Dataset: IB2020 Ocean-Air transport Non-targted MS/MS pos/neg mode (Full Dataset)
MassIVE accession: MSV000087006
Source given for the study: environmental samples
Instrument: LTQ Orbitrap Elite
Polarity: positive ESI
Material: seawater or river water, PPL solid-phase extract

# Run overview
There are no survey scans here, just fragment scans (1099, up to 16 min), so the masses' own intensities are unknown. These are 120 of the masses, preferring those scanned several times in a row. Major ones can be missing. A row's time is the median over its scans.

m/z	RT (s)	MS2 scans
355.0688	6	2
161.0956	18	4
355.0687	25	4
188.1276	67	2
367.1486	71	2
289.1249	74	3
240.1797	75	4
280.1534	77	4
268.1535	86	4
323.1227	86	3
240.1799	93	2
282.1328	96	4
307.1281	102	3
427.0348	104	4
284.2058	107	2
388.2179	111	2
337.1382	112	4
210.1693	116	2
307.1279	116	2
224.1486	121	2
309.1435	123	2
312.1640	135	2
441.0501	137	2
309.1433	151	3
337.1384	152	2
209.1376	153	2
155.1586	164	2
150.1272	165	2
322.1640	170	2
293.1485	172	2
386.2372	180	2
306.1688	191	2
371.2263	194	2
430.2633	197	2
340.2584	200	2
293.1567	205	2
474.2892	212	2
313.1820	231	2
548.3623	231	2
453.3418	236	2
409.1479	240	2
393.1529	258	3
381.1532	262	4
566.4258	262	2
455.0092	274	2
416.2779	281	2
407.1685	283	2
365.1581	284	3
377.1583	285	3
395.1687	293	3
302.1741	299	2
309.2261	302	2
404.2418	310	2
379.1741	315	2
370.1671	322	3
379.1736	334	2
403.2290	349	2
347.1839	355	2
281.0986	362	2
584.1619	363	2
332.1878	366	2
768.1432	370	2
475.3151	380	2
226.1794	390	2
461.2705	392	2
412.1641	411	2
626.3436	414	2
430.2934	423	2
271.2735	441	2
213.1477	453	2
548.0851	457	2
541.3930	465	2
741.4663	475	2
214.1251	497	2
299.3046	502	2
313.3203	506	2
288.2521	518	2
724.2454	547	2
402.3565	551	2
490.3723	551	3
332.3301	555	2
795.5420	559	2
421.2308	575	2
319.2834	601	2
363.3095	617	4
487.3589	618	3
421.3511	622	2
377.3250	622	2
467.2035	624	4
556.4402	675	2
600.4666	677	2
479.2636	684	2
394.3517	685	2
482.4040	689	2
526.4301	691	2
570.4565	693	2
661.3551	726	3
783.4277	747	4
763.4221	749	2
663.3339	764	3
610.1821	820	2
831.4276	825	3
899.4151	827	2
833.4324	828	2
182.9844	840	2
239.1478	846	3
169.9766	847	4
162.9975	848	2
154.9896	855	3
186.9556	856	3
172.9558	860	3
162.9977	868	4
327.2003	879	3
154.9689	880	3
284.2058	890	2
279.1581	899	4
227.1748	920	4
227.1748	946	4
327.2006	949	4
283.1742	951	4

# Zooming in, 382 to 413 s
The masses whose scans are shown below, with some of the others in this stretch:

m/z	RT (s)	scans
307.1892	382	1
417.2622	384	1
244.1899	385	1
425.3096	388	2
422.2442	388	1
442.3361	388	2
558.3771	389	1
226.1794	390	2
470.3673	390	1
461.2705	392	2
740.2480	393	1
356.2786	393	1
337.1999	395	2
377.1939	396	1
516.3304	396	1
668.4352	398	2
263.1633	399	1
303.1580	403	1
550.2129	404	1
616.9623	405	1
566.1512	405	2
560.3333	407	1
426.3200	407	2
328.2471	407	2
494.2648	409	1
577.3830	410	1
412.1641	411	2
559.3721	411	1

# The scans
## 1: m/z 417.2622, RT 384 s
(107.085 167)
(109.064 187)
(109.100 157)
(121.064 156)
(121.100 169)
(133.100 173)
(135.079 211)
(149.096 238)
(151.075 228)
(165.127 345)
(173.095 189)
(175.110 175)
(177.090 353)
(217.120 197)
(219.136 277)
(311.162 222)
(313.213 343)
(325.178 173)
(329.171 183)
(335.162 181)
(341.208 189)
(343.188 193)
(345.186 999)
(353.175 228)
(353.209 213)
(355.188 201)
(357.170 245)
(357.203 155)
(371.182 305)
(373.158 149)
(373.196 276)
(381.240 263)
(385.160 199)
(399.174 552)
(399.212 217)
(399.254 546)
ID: Composition C25H37O5+; not identified further.
Structure candidates for C25H36O5 [M+H]+, most likely first:
  manoalide, CC(=CCCC1=CCC(C2=CC(=O)OC2O)OC1O)CCC1=C(C)CCCC1(C)C: 0.22
  CC(=CCCC(C)(O)CCCc1ccoc1)CCCC(C)C=C1OC(=O)C(C)=C1O: 0.03
  none of these: 0.75
Annotated peaks:
  107.085 = C8H11+
  109.064 = C7H9O+
  109.100 = C8H13+
  121.064 = C8H9O+
  121.100 = C9H13+
  133.100 = C10H13+
  135.079 = C9H11O+
  149.096 = C10H13O+
  151.075 = C9H11O2+
  165.127 = C11H17O+
  173.095 = C12H13O+
  175.110 = C12H15O+
  177.090 = C11H13O2+
  217.120 = C14H17O2+
  219.136 = C14H19O2+
  313.213 = C21H29O2+
  341.208 = C22H29O3+ loss of C3H8O2
  343.188 = C21H27O4+ loss of C4H10O
  353.209 = C23H29O3+
  355.188 = C22H27O4+
  357.203 = C22H29O4+ loss of C3H8O
  381.240 = C25H33O3+ loss of 2 H2O

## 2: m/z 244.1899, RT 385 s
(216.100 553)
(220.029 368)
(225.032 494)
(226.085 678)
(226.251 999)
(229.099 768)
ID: Composition C13H26NO3+; not identified further. A better scan would help confirm this.

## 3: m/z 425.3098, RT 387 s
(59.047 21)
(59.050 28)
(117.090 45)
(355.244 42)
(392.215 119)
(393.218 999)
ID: Composition C21H45O8+; not identified further. A better scan would help confirm this. Much of the strong signal is not assigned to this ion.

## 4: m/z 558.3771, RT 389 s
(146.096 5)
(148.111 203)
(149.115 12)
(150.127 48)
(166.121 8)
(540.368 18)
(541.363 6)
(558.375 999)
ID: Tentative composition C33H52NO6+. Another ion of the same compound would help confirm this.
Annotated peaks:
  148.111 = C10H14N+
  150.127 = C10H16N+
  166.121 = C10H16NO+
  558.375 = precursor

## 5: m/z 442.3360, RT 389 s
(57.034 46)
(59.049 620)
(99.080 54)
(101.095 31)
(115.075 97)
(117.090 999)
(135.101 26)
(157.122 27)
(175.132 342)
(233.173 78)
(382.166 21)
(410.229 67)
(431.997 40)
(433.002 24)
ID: [M+NH4]+ of C21H44O8, probably PPG (7), CC(O)COC(C)COC(C)COC(C)COC(C)COC(C)COC(C)CO.
Structure candidates for C21H44O8 [M+NH4]+, most likely first:
  PPG (7), CC(O)COC(C)COC(C)COC(C)COC(C)COC(C)COC(C)CO: 0.84
  CC(O)COCC(C)OCC(C)OCC(C)OCC(C)OCC(C)OCC(C)O: 0.03
  none of these: 0.13
Annotated peaks:
  57.034 = C3H5O+
  59.049 = C3H7O+
  99.080 = C6H11O+
  115.075 = C6H11O2+
  117.090 = C6H13O2+
  175.132 = C9H19O3+
  233.173 = C12H25O4+

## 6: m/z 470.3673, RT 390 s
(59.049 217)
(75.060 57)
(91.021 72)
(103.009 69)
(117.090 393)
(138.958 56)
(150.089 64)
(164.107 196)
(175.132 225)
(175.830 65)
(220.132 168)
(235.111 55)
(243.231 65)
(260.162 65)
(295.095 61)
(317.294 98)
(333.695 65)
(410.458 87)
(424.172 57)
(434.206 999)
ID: Ion C23H52NO8+, likely [M+NH4]+ of C23H48O8; structure open. A better scan would help confirm this.
Structure candidates for C23H48O8 [M+NH4]+, most likely first:
  CCOC(C)COC(C)COC(C)COC(C)COC(C)COC(C)COC(C)CO: 0.21
  CCOCC(C)OCC(C)OCC(C)OCC(C)OCC(C)OCC(C)OCC(C)O: 0.20
  none of these: 0.59
Annotated peaks:
  59.049 = C3H7O+
  117.090 = C6H13O2+
  164.107 = C10H14NO+
  175.132 = C9H19O3+
  220.132 = C13H18NO2+
  243.231 = C15H31O2+

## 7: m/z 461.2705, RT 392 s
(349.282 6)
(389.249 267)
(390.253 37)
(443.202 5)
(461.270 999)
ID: [M+Na]+ of C21H42O9; best candidate, uncertain: CCCCCCOCCOCCOCCOCCOCCOCCOCCC(=O)O.
Structure candidates for C21H42O9 [M+Na]+, most likely first:
  CCCCCCOCCOCCOCCOCCOCCOCCOCCC(=O)O: 0.51
  CC(O)COC(C)COC(C)COC(C)COC(C)COC(C)COCCC(=O)O: 0.03
  none of these: 0.46
Annotated peaks:
  389.249 = C18H38NaO7+ loss of C3H4O2
  461.270 = precursor

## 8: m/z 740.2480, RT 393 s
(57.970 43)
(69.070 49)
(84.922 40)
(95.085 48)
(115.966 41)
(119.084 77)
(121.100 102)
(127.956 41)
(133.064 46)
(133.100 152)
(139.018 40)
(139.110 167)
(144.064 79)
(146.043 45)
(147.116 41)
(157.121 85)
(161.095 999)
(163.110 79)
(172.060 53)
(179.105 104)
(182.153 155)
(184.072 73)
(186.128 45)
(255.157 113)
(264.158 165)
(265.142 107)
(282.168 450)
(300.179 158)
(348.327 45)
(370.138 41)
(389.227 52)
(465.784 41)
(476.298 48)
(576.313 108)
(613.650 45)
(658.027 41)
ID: By mass alone: 163.110 C11H15O+, 157.121 C9H17O2+, 144.064 C6H10NO3+, 139.110 C9H15O+, 133.100 C10H13+, 121.100 C9H13+, 119.084 C9H11+.

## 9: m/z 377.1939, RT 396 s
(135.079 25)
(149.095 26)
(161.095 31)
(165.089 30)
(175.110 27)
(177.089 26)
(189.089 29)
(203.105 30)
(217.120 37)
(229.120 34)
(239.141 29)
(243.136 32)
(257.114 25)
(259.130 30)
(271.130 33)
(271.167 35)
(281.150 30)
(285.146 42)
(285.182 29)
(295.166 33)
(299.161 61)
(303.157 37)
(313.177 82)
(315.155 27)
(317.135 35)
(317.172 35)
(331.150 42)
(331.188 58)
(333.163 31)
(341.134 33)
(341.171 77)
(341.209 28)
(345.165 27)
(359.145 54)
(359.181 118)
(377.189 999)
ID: Mass differences fit H2O to 359.181, 2 H2O to 341.171, CH2O2 to 331.188, CH2O2 + H2O to 313.177. By mass alone: 149.095 C10H13O+, 135.079 C9H11O+.

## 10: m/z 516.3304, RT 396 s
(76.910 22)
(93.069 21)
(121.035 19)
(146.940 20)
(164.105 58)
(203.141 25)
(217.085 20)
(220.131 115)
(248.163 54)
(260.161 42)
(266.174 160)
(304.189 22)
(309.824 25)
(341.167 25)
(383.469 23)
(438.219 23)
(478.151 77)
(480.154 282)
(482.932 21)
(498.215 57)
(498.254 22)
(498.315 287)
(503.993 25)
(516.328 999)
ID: Composition C30H46NO6+; not identified further. A better scan would help confirm this.

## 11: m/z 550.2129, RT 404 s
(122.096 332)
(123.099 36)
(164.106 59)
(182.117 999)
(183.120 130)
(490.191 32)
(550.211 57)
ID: By mass alone: 164.106 C10H14NO+, 122.096 C8H12N+.

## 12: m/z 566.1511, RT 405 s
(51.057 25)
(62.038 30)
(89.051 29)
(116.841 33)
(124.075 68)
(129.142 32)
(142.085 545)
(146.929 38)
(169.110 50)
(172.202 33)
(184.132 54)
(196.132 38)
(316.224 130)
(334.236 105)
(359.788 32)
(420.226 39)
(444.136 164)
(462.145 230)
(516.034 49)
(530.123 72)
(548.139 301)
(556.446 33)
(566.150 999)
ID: Mass differences fit H2O to 548.139. By mass alone: 142.085 C7H12NO2+, 124.075 C7H10NO+.

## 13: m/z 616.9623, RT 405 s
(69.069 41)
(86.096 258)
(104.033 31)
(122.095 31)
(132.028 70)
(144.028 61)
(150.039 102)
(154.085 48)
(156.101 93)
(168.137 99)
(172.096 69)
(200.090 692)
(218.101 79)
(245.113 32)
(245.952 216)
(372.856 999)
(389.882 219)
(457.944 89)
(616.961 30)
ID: By mass alone: 172.096 C8H14NO3+, 168.137 C10H18NO+, 156.101 C8H14NO2+, 144.028 C5H6NO4+, 86.096 C5H12N+. Often a marker: 86.096 (leucine or isoleucine immonium); isomers are possible.

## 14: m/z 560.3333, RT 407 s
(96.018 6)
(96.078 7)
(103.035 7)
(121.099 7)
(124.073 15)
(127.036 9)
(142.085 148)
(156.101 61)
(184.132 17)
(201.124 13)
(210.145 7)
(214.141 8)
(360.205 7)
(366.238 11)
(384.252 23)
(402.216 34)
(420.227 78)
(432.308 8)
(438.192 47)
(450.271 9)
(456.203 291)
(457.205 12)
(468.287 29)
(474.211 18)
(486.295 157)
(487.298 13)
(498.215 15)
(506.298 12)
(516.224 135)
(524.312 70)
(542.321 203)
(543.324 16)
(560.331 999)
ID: Mass differences fit H2O to 542.321. By mass alone: 156.101 C8H14NO2+, 142.085 C7H12NO2+.

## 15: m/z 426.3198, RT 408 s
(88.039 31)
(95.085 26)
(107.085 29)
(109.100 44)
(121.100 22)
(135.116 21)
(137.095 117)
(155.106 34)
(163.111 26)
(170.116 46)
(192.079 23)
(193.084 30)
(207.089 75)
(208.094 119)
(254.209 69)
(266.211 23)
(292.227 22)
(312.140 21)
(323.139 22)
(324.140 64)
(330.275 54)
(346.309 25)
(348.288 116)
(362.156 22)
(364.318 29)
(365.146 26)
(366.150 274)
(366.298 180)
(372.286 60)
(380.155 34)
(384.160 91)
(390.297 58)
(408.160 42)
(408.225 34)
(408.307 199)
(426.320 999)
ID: Composition C24H44NO5+; not identified further.
Annotated peaks:
  88.039 = C3H6NO2+
  95.085 = C7H11+
  107.085 = C8H11+
  109.100 = C8H13+
  121.100 = C9H13+
  135.116 = C10H15+
  137.095 = C9H13O+
  155.106 = C9H15O2+
  163.111 = C11H15O+
  170.116 = C9H16NO2+
  193.084 = C11H13O3+
  254.209 = C15H28NO2+
  266.211 = C16H28NO2+
  346.309 = C23H40NO+ loss of CH4O4
  348.288 = C22H38NO2+ loss of C2H6O3
  364.318 = C23H42NO2+ loss of CH2O3
  366.298 = C22H40NO3+ loss of C2H4O2
  390.297 = C24H40NO3+ loss of 2 H2O
  408.307 = C24H42NO4+ loss of H2O
  426.320 = precursor

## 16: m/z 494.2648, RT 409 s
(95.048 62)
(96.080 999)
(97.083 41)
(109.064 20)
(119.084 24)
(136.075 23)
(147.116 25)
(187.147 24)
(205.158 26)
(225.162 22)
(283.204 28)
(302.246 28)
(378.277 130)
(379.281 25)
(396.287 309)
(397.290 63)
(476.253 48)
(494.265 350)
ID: Mass differences fit H3PO4 to 396.287. By mass alone: 96.080 C6H10N+, 95.048 C6H7O+.

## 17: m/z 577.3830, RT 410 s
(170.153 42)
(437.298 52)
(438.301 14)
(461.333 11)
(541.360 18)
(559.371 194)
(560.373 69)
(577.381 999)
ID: Tentative composition C32H53N2O7+.
Annotated peaks:
  170.153 = C10H20NO+
  437.298 = C24H41N2O5+
  461.333 = C27H45N2O4+
  541.360 = C32H49N2O5+ loss of 2 H2O
  559.371 = C32H51N2O6+ loss of H2O
  577.381 = precursor

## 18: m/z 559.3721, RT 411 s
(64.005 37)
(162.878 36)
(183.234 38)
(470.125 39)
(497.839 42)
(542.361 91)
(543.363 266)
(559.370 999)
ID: Tentative composition C32H51N2O6+. A better scan would help confirm this.

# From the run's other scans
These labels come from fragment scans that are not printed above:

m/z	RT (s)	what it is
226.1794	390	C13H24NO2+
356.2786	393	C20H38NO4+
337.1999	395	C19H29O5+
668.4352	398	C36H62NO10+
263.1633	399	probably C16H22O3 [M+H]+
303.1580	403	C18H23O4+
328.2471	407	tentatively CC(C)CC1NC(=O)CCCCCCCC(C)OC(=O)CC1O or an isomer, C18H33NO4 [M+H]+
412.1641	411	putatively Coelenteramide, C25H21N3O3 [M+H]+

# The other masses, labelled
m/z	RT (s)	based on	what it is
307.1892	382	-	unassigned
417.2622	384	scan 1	C25H37O5+
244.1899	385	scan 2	probably C13H26NO3+
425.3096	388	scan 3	probably C21H45O8+ (the spectrum may be mixed)
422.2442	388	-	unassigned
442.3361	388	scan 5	likely PPG (7), C21H44O8 [M+NH4]+, usually a lab contaminant
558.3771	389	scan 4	tentatively C33H52NO6+
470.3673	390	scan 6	probably C23H48O8 [M+NH4]+
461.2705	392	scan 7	tentatively CCCCCCOCCOCCOCCOCCOCCOCCOCCC(=O)O, C21H42O9 [M+Na]+, usually a lab contaminant
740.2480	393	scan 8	unassigned
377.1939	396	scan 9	unassigned
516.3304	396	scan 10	probably C30H46NO6+
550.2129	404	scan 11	unassigned
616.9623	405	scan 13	unassigned
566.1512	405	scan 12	unassigned
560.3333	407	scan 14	unassigned
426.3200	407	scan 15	C24H44NO5+
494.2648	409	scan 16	unassigned
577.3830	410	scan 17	tentatively C32H53N2O7+
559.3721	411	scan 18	tentatively C32H51N2O6+